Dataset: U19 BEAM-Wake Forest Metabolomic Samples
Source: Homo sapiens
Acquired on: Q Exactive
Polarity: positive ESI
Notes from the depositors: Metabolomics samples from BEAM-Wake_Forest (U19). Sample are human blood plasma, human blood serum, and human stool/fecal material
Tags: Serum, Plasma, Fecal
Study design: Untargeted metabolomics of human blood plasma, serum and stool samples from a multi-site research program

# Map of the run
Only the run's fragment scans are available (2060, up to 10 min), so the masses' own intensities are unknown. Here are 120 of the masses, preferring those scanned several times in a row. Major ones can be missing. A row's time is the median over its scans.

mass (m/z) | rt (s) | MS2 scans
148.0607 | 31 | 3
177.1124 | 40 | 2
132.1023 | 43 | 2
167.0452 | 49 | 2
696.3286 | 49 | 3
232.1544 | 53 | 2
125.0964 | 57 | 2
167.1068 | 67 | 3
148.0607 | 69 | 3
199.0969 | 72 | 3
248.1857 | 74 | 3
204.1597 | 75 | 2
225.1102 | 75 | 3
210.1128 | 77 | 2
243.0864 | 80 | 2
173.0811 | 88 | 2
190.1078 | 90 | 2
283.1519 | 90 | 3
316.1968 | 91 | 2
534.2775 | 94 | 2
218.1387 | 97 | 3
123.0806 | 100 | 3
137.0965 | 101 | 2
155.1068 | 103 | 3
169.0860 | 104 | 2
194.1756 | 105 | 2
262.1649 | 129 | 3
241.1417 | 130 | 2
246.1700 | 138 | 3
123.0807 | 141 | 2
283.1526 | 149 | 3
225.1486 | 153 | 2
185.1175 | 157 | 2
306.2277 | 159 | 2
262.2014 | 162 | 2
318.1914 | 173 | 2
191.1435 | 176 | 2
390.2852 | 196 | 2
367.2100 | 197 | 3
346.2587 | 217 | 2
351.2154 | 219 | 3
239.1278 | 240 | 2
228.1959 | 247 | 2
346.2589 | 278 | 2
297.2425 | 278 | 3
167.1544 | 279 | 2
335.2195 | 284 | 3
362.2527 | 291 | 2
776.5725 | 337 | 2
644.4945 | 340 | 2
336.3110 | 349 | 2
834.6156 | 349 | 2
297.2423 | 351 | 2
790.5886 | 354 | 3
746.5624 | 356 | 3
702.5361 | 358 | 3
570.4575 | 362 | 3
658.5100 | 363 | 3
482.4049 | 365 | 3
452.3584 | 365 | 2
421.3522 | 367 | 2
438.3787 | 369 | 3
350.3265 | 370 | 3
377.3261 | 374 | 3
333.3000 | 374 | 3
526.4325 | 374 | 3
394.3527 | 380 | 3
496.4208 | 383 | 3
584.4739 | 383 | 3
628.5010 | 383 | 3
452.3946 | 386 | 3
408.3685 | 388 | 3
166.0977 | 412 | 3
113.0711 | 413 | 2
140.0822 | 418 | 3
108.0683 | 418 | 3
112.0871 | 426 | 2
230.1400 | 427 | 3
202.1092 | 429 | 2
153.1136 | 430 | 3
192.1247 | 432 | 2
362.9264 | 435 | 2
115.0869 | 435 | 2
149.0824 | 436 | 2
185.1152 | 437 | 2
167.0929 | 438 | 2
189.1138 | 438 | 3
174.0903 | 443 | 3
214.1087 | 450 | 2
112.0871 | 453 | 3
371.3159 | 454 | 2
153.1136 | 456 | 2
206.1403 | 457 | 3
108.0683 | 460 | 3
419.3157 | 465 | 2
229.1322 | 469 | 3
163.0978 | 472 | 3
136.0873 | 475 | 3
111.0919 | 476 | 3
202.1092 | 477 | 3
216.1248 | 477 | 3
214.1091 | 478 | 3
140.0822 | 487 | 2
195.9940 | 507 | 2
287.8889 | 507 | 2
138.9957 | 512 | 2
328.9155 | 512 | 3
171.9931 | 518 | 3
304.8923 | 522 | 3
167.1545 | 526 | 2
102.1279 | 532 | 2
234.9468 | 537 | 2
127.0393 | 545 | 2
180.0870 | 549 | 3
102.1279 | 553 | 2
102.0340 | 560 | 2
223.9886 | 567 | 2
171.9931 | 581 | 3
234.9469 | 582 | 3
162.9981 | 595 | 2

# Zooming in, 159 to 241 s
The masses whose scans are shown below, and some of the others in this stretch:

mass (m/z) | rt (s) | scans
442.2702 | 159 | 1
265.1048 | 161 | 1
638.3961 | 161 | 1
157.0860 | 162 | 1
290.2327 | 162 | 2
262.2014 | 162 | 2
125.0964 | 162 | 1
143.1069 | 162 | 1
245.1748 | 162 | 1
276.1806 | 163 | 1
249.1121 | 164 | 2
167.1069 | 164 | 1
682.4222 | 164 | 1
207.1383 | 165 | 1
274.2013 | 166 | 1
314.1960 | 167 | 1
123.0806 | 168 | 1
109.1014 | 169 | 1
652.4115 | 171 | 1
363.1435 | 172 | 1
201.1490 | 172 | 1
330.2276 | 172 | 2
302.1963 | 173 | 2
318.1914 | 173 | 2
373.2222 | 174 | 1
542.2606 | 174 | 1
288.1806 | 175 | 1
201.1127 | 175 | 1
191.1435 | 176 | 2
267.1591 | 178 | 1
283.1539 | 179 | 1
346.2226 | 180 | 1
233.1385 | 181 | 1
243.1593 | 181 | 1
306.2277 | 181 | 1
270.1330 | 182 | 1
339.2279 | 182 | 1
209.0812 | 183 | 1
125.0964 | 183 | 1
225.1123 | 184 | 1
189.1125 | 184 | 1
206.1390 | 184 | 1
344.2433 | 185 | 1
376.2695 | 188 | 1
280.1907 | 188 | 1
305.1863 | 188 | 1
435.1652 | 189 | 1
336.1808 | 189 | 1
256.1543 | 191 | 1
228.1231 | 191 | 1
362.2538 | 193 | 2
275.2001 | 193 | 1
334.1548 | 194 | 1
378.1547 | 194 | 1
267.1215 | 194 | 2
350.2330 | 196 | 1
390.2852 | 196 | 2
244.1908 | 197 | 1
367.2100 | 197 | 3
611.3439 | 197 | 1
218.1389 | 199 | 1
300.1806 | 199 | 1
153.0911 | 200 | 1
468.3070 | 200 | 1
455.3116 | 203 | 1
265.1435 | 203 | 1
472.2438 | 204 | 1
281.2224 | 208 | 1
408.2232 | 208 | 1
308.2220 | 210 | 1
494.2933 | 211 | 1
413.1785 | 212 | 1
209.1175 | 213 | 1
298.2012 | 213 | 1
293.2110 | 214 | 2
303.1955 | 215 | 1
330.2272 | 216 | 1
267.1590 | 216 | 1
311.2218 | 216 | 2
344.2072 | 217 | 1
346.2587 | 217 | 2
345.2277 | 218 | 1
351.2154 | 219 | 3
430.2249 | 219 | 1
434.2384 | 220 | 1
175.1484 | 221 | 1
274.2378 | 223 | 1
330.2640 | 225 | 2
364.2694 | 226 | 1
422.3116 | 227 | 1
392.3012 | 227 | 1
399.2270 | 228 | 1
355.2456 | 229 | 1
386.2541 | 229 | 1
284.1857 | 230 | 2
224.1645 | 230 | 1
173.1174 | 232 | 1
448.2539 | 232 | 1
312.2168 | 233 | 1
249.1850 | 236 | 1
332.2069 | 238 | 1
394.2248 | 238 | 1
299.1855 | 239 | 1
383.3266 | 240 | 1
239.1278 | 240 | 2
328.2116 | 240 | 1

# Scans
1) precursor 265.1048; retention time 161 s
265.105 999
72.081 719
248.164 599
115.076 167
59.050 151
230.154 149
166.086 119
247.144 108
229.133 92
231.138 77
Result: Ion formula C12H18NaO5+; adduct and structure open. Another ion of the same compound would help confirm this.

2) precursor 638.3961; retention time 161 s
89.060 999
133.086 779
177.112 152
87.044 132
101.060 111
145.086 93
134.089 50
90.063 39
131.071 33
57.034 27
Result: Likely formula C27H56O15 ([M+NH4]+, ion C27H60NO15+). Class: Glycerolipids.
Possible structures for C27H56O15 [M+NH4]+ (probability):
  OCCOCCOCCOCCOCCOCCOCCOCCOCCOCCOCCOCOCCOCCO (0.11)
  OCCOCCOCCOCCOCCOCCOCC(O)COCCOCCOCCOCCOCCOCCO (in silico) (0.10)
  not listed (0.79)
Peaks:
  177.112 C8H17O4+
  145.086 C7H13O3+
  133.086 C6H13O3+
  101.060 C5H9O2+
  89.060 C4H9O2+
  87.044 C4H7O2+

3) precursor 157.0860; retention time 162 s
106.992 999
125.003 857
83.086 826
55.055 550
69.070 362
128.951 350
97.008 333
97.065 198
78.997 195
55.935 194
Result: Likely formula C8H12O3 ([M+H]+, ion C8H13O3+). Some main peaks are unassigned, so the spectrum may be mixed.

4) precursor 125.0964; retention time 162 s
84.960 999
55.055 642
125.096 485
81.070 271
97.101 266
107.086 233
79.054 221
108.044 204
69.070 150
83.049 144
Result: Tentative composition C8H13O+. Possibly formed in the source.
Peaks:
  125.096 precursor
  107.086 C8H11+ (H2O lost)
  97.101 C7H13+ (CO lost)
  83.049 C5H7O+ (C3H6 lost)
  81.070 C6H9+ (C2H4O lost)
  79.054 C6H7+ (C2H6O lost)
  69.070 C5H9+ (C3H4O lost)
  55.055 C4H7+ (C4H6O lost)

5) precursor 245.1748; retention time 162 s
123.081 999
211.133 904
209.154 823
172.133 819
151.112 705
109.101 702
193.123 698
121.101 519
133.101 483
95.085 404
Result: Likely formula C13H24O4 ([M+H]+, ion C13H25O4+).
Peaks:
  211.133 C12H19O3+
  209.154 C13H21O2+ (2 H2O lost)
  193.123 C12H17O2+
  151.112 C10H15O+
  133.101 C10H13+
  123.081 C8H11O+
  121.101 C9H13+
  109.101 C8H13+ (C5H12O4 lost)
  95.085 C7H11+ (C6H14O4 lost)

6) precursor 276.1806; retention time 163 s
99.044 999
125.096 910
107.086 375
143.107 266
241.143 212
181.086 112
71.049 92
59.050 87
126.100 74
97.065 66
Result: Likely formula C13H22O5 ([M+NH4]+, ion C13H26NO5+).
Peaks:
  241.143 C13H21O4+ (H2O + NH3 lost)
  181.086 C10H13O3+
  143.107 C8H15O2+ (C5H11NO3 lost)
  125.096 C8H13O+ (C5H13NO4 lost)
  107.086 C8H11+
  99.044 C5H7O2+ (C8H19NO3 lost)
  97.065 C6H9O+ (C7H17NO4 lost)
  71.049 C4H7O+
  59.050 C3H7O+

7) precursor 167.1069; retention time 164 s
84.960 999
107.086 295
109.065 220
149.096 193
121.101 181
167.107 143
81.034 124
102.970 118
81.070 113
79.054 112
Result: Likely formula C10H14O2 ([M+H]+, ion C10H15O2+).
Peaks:
  167.107 precursor
  149.096 C10H13O+ (H2O lost)
  121.101 C9H13+ (CH2O2 lost)
  109.065 C7H9O+ (C3H6O lost)
  107.086 C8H11+ (C2H4O2 lost)
  81.070 C6H9+ (C4H6O2 lost)
  81.034 C5H5O+ (C5H10O lost)
  79.054 C6H7+ (C4H8O2 lost)

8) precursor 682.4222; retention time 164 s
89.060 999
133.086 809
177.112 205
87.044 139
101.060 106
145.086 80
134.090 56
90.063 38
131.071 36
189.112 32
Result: Likely formula C29H60O16 ([M+NH4]+, ion C29H64NO16+).
Possible structures for C29H60O16 [M+NH4]+ (probability):
  OCCOCCOCCOCCOCCOCCOCCOCC(O)COCCOCCOCCOCCOCCOCCO (in silico) (0.09)
  COC(O)COCCOCCOCCOCCOCCOCCOCCOCCOCCOCCOCCOCCOCCO (0.05)
  OCCOCCOCCOCCOCCOCCOCC(O)CC(O)COCCOCCOCCOCCOCCOCCO (in silico) (0.03)
  not listed (0.83)
Peaks:
  177.112 C8H17O4+
  145.086 C7H13O3+
  133.086 C6H13O3+
  101.060 C5H9O2+
  89.060 C4H9O2+
  87.044 C4H7O2+

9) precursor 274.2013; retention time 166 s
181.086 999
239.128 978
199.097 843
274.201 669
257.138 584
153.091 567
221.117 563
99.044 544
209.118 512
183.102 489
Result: Likely formula C14H24O4 ([M+NH4]+, ion C14H28NO4+).
Peaks:
  274.201 precursor
  99.044 C5H7O2+ (C9H21NO2 lost)

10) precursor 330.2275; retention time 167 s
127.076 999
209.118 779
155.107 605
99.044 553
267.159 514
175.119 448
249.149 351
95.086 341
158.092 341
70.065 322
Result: Tentative composition C17H32NO5+.
Peaks:
  267.159 C15H23O4+
  249.149 C15H21O3+
  155.107 C9H15O2+ (C8H17NO3 lost)
  127.076 C7H11O2+
  99.044 C5H7O2+
  95.086 C7H11+

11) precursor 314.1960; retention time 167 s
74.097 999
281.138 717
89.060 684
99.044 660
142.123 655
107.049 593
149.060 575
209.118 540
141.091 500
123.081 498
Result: Tentative composition C16H28NO5+.
Peaks:
  209.118 C12H17O3+ (C4H11NO2 lost)
  149.060 C9H9O2+
  141.091 C8H13O2+ (C8H15NO3 lost)
  123.081 C8H11O+ (C8H17NO4 lost)
  107.049 C7H7O+
  99.044 C5H7O2+
  89.060 C4H9O2+

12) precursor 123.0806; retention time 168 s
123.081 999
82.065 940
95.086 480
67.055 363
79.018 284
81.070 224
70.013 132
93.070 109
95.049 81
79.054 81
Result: Likely formula C8H10O ([M+H]+, ion C8H11O+).
Peaks:
  123.081 precursor
  95.086 C7H11+ (CO lost)
  95.049 C6H7O+ (C2H4 lost)
  93.070 C7H9+ (CH2O lost)
  81.070 C6H9+ (C2H2O lost)
  79.054 C6H7+ (C2H4O lost)
  79.018 C5H3O+ (C3H8 lost)
  67.055 C5H7+ (C3H4O lost)

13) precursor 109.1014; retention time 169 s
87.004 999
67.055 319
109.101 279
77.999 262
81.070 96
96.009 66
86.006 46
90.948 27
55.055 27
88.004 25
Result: Ion formula C8H13+; adduct and structure open. A better scan would help confirm this. Some main peaks are unassigned, so the spectrum may be mixed.

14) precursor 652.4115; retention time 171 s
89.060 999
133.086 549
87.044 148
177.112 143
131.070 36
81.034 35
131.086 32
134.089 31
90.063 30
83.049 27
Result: Likely HO-PEG14-OH, OCCOCCOCCOCCOCCOCCOCCOCCOCCOCCOCCOCCOCCOCCO (C28H58O15, [M+NH4]+). Class: Organooxygen compounds.
Possible structures for C28H58O15 [M+NH4]+ (probability):
  HO-PEG14-OH, OCCOCCOCCOCCOCCOCCOCCOCCOCCOCCOCCOCCOCCOCCO (0.83)
  not listed (0.17)
Peaks:
  177.112 C8H17O4+ from *CCOCCOCCOCCO
  133.086 C6H13O3+ from *CCOCCOCCO
  89.060 C4H9O2+ from *CCOCCO
  87.044 C4H7O2+

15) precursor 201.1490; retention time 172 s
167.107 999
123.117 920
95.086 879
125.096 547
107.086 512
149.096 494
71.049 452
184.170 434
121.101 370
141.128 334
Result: Likely formula C11H20O3 ([M+H]+, ion C11H21O3+).
Peaks:
  167.107 C10H15O2+
  149.096 C10H13O+
  141.128 C9H17O+ (C2H4O2 lost)
  125.096 C8H13O+ (C3H8O2 lost)
  123.117 C9H15+ (C2H6O3 lost)
  121.101 C9H13+
  107.086 C8H11+
  95.086 C7H11+ (C4H10O3 lost)
  71.049 C4H7O+ (C7H14O2 lost)

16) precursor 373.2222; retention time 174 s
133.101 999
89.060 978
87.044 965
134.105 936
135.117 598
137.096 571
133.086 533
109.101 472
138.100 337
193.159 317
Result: Likely formula C19H32O7 ([M+H]+, ion C19H33O7+).
Peaks:
  193.159 C13H21O+ (C6H12O6 lost)
  137.096 C9H13O+
  135.117 C10H15+
  133.101 C10H13+
  133.086 C6H13O3+
  109.101 C8H13+
  89.060 C4H9O2+
  87.044 C4H7O2+

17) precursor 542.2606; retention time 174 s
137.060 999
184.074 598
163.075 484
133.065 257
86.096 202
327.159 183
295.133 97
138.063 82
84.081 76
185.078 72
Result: By mass alone: 137.060 C8H9O2+, 86.096 C5H12N+, 84.081 C5H10N+.

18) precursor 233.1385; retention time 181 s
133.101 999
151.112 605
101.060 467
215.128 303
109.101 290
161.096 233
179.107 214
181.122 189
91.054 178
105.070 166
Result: Likely formula C11H20O5 ([M+H]+, ion C11H21O5+).
Possible structures for C11H20O5 [M+H]+ (probability):
  3-hydroxyundecanedioic acid, O=C(O)CCCCCCCC(O)CC(=O)O (0.23)
  not listed (0.77)
Peaks:
  215.128 C11H19O4+ (H2O lost)
  179.107 C11H15O2+ (3 H2O lost)
  161.096 C11H13O+
  151.112 C10H15O+
  133.101 C10H13+
  109.101 C8H13+ (C3H8O5 lost)
  105.070 C8H9+
  101.060 C5H9O2+ (C6H12O3 lost)
  91.054 C7H7+

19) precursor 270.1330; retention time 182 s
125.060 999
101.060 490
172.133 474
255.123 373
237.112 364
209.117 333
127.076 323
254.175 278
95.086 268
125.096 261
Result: Ion formula C13H20NO5+; adduct and structure open.
Peaks:
  209.117 C12H17O3+ (CH3NO2 lost)
  172.133 C9H18NO2+ (C4H2O3 lost)
  127.076 C7H11O2+ (C6H9NO3 lost)
  125.096 C8H13O+ (C5H7NO4 lost)
  125.060 C7H9O2+ (C6H11NO3 lost)
  101.060 C5H9O2+ (C8H11NO3 lost)
  95.086 C7H11+ (C6H9NO5 lost)

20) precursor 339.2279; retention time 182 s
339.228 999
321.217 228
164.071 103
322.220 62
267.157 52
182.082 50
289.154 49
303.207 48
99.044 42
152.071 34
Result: Tentative composition C18H31N2O4+.
Peaks:
  339.228 precursor
  321.217 C18H29N2O3+ (H2O lost)
  303.207 C18H27N2O2+ (2 H2O lost)
  182.082 C9H12NO3+ (C9H19NO lost)
  164.071 C9H10NO2+ (C9H21NO2 lost)
  152.071 C8H10NO2+ (C10H21NO2 lost)
  99.044 C5H7O2+

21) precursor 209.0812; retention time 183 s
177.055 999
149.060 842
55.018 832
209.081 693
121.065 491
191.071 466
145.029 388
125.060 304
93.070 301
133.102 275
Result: Ion formula C11H13O4+; adduct and structure open.
Peaks:
  209.081 precursor
  191.071 C11H11O3+ (H2O lost)
  177.055 C10H9O3+ (CH4O lost)
  149.060 C9H9O2+ (C2H4O2 lost)
  145.029 C9H5O2+
  125.060 C7H9O2+ (C4H4O2 lost)
  121.065 C8H9O+ (C3H4O3 lost)
  93.070 C7H9+ (C4H4O4 lost)
  55.018 C3H3O+ (C8H10O3 lost)

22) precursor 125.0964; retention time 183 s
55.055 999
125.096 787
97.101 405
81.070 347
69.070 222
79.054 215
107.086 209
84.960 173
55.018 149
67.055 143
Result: Ion formula C8H13O+; adduct and structure open.
Peaks:
  125.096 precursor
  107.086 C8H11+ (H2O lost)
  97.101 C7H13+ (CO lost)
  81.070 C6H9+ (C2H4O lost)
  79.054 C6H7+ (C2H6O lost)
  69.070 C5H9+ (C3H4O lost)
  67.055 C5H7+ (C3H6O lost)
  55.055 C4H7+ (C4H6O lost)
  55.018 C3H3O+ (C5H10 lost)

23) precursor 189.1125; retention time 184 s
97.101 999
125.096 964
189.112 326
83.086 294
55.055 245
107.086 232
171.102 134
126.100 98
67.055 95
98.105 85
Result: C9H16O4, seen as [M+H]+. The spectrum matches Azelaic acid, OC(=O)CCCCCCCC(=O)O (MSI level 2). In shorthand, FA 9:1;O2. (Lipids and lipid-like molecules > Fatty Acyls).
Peaks:
  189.112 precursor
  171.102 C9H15O3+ (H2O lost)
  125.096 C8H13O+ (CH2O2 + H2O lost)
  107.086 C8H11+
  97.101 C7H13+ (C2H4O4 lost)
  83.086 C6H11+ (C3H6O4 lost)
  67.055 C5H7+ (C4H10O4 lost)
  55.055 C4H7+ (C5H10O4 lost)

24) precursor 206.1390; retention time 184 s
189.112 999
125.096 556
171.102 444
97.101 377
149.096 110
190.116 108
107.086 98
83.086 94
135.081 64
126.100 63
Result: Appears at about the same time as scan 23, and together they fit one molecule, C9H16O4, as [M+H]+ there and [M+NH4]+ here. So this ion is probably C9H20NO4+.
Possible structures for C9H16O4 [M+NH4]+ (probability):
  Azelaic acid, O=C(O)CCCCCCCC(=O)O (0.24)
  not listed (0.76)
Peaks:
  189.112 C9H17O4+ (NH3 lost)
  171.102 C9H15O3+ (H2O + NH3 lost)
  135.081 C9H11O+
  125.096 C8H13O+
  107.086 C8H11+
  97.101 C7H13+ (C2H7NO4 lost)
  83.086 C6H11+ (C3H9NO4 lost)

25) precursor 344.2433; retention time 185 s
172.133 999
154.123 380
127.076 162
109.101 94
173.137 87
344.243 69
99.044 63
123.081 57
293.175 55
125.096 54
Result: Tentative composition C18H34NO5+.
Peaks:
  344.243 precursor
  172.133 C9H18NO2+ (C9H16O3 lost)
  154.123 C9H16NO+ (C9H18O4 lost)
  127.076 C7H11O2+
  125.096 C8H13O+
  123.081 C8H11O+
  109.101 C8H13+
  99.044 C5H7O2+

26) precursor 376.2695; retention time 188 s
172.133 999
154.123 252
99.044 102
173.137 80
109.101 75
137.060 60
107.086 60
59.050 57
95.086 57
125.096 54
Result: Tentative composition C19H38NO6+. Another ion of the same compound would help confirm this.
Peaks:
  172.133 C9H18NO2+
  154.123 C9H16NO+
  137.060 C8H9O2+
  125.096 C8H13O+
  109.101 C8H13+
  107.086 C8H11+
  99.044 C5H7O2+
  95.086 C7H11+
  59.050 C3H7O+

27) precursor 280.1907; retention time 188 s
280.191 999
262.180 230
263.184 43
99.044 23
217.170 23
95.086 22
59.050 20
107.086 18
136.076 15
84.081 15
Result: Ion formula C16H26NO3+; adduct and structure open.
Peaks:
  280.191 precursor
  262.180 C16H24NO2+ (H2O lost)
  136.076 C8H10NO+ (C8H16O2 lost)
  107.086 C8H11+ (C8H15NO3 lost)
  99.044 C5H7O2+ (C11H19NO lost)
  95.086 C7H11+ (C9H15NO3 lost)
  84.081 C5H10N+ (C11H16O3 lost)
  59.050 C3H7O+

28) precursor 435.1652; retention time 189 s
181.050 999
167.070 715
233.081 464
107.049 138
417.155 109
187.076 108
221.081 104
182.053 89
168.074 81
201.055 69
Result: Likely formula C22H26O9 ([M+H]+, ion C22H27O9+). Class: Furanoid lignans.
Possible structures for C22H26O9 [M+H]+ (probability):
  Ciwujiatone, COc1cc(C(=O)C2COC(c3cc(OC)c(O)c(OC)c3)C2CO)cc(OC)c1O (0.45)
  COc1cc(C2OCC3C2COC3(O)c2cc(OC)c(O)c(OC)c2)cc(OC)c1O (in silico) (0.03)
  not listed (0.52)
Peaks:
  417.155 C22H25O8+ (H2O lost)
  233.081 C13H13O4+
  221.081 C12H13O4+
  201.055 C12H9O3+
  187.076 C12H11O2+
  181.050 C9H9O4+
  167.070 C9H11O3+
  107.049 C7H7O+

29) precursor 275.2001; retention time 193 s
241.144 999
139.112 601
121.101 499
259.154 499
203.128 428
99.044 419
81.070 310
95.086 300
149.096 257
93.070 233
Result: Likely formula C18H26O2 ([M+H]+, ion C18H27O2+). A better scan would help confirm this.
Possible structures for C18H26O2 [M+H]+ (probability):
  CC(=O)C=CC=C(C)C=CC1=C(C)C(O)CCC1(C)C (0.31)
  CC(=O)C=CC=C(C)C=CC1C(C)=CC(O)CC1(C)C (0.10)
  CC(=O)C=CC=C(C)C=CC12OC1(C)CCCC2(C)C (0.08)
  not listed (0.51)
Peaks:
  149.096 C10H13O+ (C8H14O lost)
  139.112 C9H15O+ (C9H12O lost)
  121.101 C9H13+ (C9H14O2 lost)
  99.044 C5H7O2+ (C13H20 lost)
  95.086 C7H11+ (C11H16O2 lost)
  93.070 C7H9+ (C11H18O2 lost)
  81.070 C6H9+ (C12H18O2 lost)

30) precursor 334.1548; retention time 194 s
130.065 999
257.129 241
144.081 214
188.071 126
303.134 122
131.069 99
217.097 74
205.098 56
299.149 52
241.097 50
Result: [M+H]+ of C20H19N3O2; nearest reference O=C(O)C(Cc1c[nH]c2ccccc12)NCc1c[nH]c2ccccc12, or a close isomer.
Peaks:
  217.097 C12H13N2O2+ (C8H7N lost)
  205.098 C11H13N2O2+ (C9H7N lost)
  188.071 C11H10NO2+ (C9H10N2 lost)
  144.081 C10H10N+ (C10H10N2O2 lost)
  130.065 C9H8N+

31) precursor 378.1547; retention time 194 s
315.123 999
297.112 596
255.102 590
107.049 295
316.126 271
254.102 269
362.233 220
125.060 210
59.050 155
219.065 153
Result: Ion formula C19H24NO7+; adduct and structure open.
Peaks:
  315.123 C18H19O5+ (CH5NO2 lost)
  297.112 C18H17O4+
  255.102 C16H15O3+ (C3H9NO4 lost)
  254.102 C12H16NO5+ (C7H8O2 lost)
  219.065 C12H11O4+ (C7H13NO3 lost)
  125.060 C7H9O2+
  107.049 C7H7O+
  59.050 C3H7O+

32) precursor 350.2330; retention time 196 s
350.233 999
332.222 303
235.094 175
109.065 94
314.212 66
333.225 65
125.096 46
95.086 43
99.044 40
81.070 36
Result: Ion formula C20H32NO4+; adduct and structure open.
Peaks:
  350.233 precursor
  332.222 C20H30NO3+ (H2O lost)
  314.212 C20H28NO2+ (2 H2O lost)
  125.096 C8H13O+
  109.065 C7H9O+
  99.044 C5H7O2+
  95.086 C7H11+
  81.070 C6H9+

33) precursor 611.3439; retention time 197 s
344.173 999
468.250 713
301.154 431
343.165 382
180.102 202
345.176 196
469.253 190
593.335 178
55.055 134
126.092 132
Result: Likely formula C33H46N4O7 ([M+H]+, ion C33H47N4O7+). Class: Tetrapyrroles and derivatives.
Peaks:
  593.335 C33H45N4O6+ (H2O lost)
  468.250 C26H34N3O5+ (C7H13NO2 lost)
  344.173 C19H24N2O4+•
  343.165 C19H23N2O4+
  301.154 C17H21N2O3+
  180.102 C10H14NO2+
  126.092 C7H12NO+
  55.055 C4H7+

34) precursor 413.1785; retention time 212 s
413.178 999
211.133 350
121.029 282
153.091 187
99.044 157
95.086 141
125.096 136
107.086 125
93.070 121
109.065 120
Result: Tentative composition C18H30NaO9+.
Peaks:
  413.178 precursor
  211.133 C12H19O3+
  153.091 C9H13O2+
  125.096 C8H13O+
  121.029 C7H5O2+
  109.065 C7H9O+
  107.086 C8H11+
  99.044 C5H7O2+
  95.086 C7H11+
  93.070 C7H9+

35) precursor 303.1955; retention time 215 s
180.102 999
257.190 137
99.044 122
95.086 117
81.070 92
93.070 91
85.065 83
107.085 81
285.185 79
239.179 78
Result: Likely formula C19H26O3 ([M+H]+, ion C19H27O3+). Some main peaks are unassigned, so the spectrum may be mixed.

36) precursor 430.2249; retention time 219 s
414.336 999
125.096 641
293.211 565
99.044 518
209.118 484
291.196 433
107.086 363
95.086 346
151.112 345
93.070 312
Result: By mass alone: 151.112 C10H15O+, 125.096 C8H13O+, 107.086 C8H11+, 99.044 C5H7O2+, 95.086 C7H11+, 93.070 C7H9+.

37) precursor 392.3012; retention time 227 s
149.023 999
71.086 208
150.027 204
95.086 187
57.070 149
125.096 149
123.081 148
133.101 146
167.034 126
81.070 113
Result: By mass alone: 133.101 C10H13+, 125.096 C8H13O+, 123.081 C8H11O+, 95.086 C7H11+, 81.070 C6H9+, 71.086 C5H11+, 57.070 C4H9+.

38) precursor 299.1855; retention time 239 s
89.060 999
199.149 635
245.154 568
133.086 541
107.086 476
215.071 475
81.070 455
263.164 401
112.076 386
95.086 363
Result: Losses from the precursor: 2 H2O to 263.164, 3 H2O to 245.154. By mass alone: 133.086 C6H13O3+, 112.076 C6H10NO+, 107.086 C8H11+, 95.086 C7H11+, 89.060 C4H9O2+, 81.070 C6H9+. Often a marker: 133.086 (polyethylene glycol unit), 89.060 (polyethylene glycol unit); isomers are possible.

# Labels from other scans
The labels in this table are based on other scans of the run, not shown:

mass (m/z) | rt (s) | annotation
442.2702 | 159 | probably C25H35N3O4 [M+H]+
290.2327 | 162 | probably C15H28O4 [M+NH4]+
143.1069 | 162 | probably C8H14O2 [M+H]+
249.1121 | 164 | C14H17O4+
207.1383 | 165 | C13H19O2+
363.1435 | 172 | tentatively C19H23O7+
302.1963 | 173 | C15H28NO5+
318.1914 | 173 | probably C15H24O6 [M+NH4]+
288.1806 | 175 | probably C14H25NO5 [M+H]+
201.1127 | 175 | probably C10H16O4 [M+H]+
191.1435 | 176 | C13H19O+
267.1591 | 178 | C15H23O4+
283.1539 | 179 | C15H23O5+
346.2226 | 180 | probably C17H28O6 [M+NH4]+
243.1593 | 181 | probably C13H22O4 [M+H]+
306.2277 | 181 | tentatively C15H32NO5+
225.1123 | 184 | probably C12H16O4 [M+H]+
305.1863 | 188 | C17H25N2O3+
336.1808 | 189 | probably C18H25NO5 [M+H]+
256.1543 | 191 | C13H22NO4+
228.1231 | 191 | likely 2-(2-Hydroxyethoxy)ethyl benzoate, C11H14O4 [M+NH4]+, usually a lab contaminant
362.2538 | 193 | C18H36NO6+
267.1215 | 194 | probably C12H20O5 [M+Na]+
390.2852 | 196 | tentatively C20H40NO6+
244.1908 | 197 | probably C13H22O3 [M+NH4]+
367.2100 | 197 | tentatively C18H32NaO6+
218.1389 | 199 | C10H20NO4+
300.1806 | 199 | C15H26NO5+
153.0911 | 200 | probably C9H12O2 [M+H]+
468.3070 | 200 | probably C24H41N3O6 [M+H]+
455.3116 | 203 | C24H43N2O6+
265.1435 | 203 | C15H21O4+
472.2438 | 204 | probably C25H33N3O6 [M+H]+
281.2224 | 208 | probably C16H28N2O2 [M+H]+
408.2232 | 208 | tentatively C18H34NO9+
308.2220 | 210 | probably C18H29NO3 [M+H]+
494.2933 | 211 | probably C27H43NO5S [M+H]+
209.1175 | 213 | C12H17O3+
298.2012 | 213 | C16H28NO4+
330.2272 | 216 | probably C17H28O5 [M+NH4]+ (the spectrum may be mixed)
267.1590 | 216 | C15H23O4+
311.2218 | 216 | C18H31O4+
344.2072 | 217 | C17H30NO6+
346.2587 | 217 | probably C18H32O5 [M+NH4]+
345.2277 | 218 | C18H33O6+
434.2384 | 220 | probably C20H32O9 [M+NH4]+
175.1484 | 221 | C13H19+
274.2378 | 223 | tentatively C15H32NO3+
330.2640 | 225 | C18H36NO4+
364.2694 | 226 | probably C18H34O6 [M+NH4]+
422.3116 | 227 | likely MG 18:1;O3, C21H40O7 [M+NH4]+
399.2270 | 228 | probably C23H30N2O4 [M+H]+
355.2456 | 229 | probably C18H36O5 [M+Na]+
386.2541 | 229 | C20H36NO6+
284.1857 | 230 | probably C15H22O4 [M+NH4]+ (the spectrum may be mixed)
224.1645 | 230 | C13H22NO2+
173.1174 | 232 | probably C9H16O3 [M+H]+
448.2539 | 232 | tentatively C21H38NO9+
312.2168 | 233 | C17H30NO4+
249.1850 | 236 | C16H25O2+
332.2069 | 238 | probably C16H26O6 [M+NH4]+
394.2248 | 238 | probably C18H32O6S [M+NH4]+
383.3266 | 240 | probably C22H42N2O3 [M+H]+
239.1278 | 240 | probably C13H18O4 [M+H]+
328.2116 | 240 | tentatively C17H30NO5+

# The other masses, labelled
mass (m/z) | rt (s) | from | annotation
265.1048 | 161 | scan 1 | probably C12H18NaO5+
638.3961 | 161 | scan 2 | probably C27H56O15 [M+NH4]+
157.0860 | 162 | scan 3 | probably C8H12O3 [M+H]+ (the spectrum may be mixed)
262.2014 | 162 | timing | probably [M+NH4]+ of the molecule that gives 245.1748 (C13H24O4)
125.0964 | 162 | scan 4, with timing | probably [M+H-H2O]+ of the molecule that gives 143.1069 (C8H14O2)
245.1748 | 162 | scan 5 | probably C13H24O4 [M+H]+
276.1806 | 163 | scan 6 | probably C13H22O5 [M+NH4]+
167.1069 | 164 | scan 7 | probably C10H14O2 [M+H]+
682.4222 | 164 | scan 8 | probably C29H60O16 [M+NH4]+
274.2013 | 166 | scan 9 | probably C14H24O4 [M+NH4]+
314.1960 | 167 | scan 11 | tentatively C16H28NO5+
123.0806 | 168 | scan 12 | probably C8H10O [M+H]+
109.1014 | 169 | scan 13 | probably C8H13+ (the spectrum may be mixed)
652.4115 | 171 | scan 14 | likely HO-PEG14-OH, C28H58O15 [M+NH4]+, usually a lab contaminant
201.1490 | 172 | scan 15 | probably C11H20O3 [M+H]+
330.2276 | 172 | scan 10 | tentatively C17H32NO5+
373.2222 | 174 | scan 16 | probably C19H32O7 [M+H]+
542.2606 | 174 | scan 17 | unassigned
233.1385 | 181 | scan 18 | probably C11H20O5 [M+H]+
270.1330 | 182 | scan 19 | C13H20NO5+
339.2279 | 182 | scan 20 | tentatively C18H31N2O4+
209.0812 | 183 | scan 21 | C11H13O4+
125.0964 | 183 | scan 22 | C8H13O+
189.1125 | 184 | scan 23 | putatively Azelaic acid, C9H16O4 [M+H]+
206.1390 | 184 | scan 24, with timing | probably [M+NH4]+ of the molecule that gives 189.1125 (putatively Azelaic acid)
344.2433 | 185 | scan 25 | tentatively C18H34NO5+
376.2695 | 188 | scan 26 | tentatively C19H38NO6+
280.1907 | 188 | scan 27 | C16H26NO3+
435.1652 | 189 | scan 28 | probably C22H26O9 [M+H]+
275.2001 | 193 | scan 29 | probably C18H26O2 [M+H]+
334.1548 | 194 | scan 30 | tentatively O=C(O)C(Cc1c[nH]c2ccccc12)NCc1c[nH]c2ccccc12 or an isomer, C20H19N3O2 [M+H]+
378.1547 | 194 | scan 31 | C19H24NO7+
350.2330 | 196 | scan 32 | C20H32NO4+
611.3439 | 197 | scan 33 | probably C33H46N4O7 [M+H]+
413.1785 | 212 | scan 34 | tentatively C18H30NaO9+
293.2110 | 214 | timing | probably [M+H-2H2O]+ of the molecule that gives 346.2587 (C18H32O5)
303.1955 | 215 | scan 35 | probably C19H26O3 [M+H]+ (the spectrum may be mixed)
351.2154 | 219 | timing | probably [M+Na]+ of the molecule that gives 346.2587 (C18H32O5)
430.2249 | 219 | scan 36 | unassigned
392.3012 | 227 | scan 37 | unassigned
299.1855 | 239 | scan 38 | unassigned

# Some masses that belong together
- At 162 s, 2 masses probably come from one molecule, C8H14O2: 143.1069 [M+H]+ and 125.0964 [M+H-H2O]+.
- At 162 s, 2 masses probably come from one molecule, C13H24O4: 245.1748 [M+H]+ and 262.2014 [M+NH4]+.
- At 184 s, 2 masses probably come from one molecule, putatively Azelaic acid (C9H16O4): 189.1125 [M+H]+ and 206.1390 [M+NH4]+.
- At 217 s, 3 masses probably come from one molecule, C18H32O5: 346.2587 [M+NH4]+, 351.2154 [M+Na]+ and 293.2110 [M+H-2H2O]+.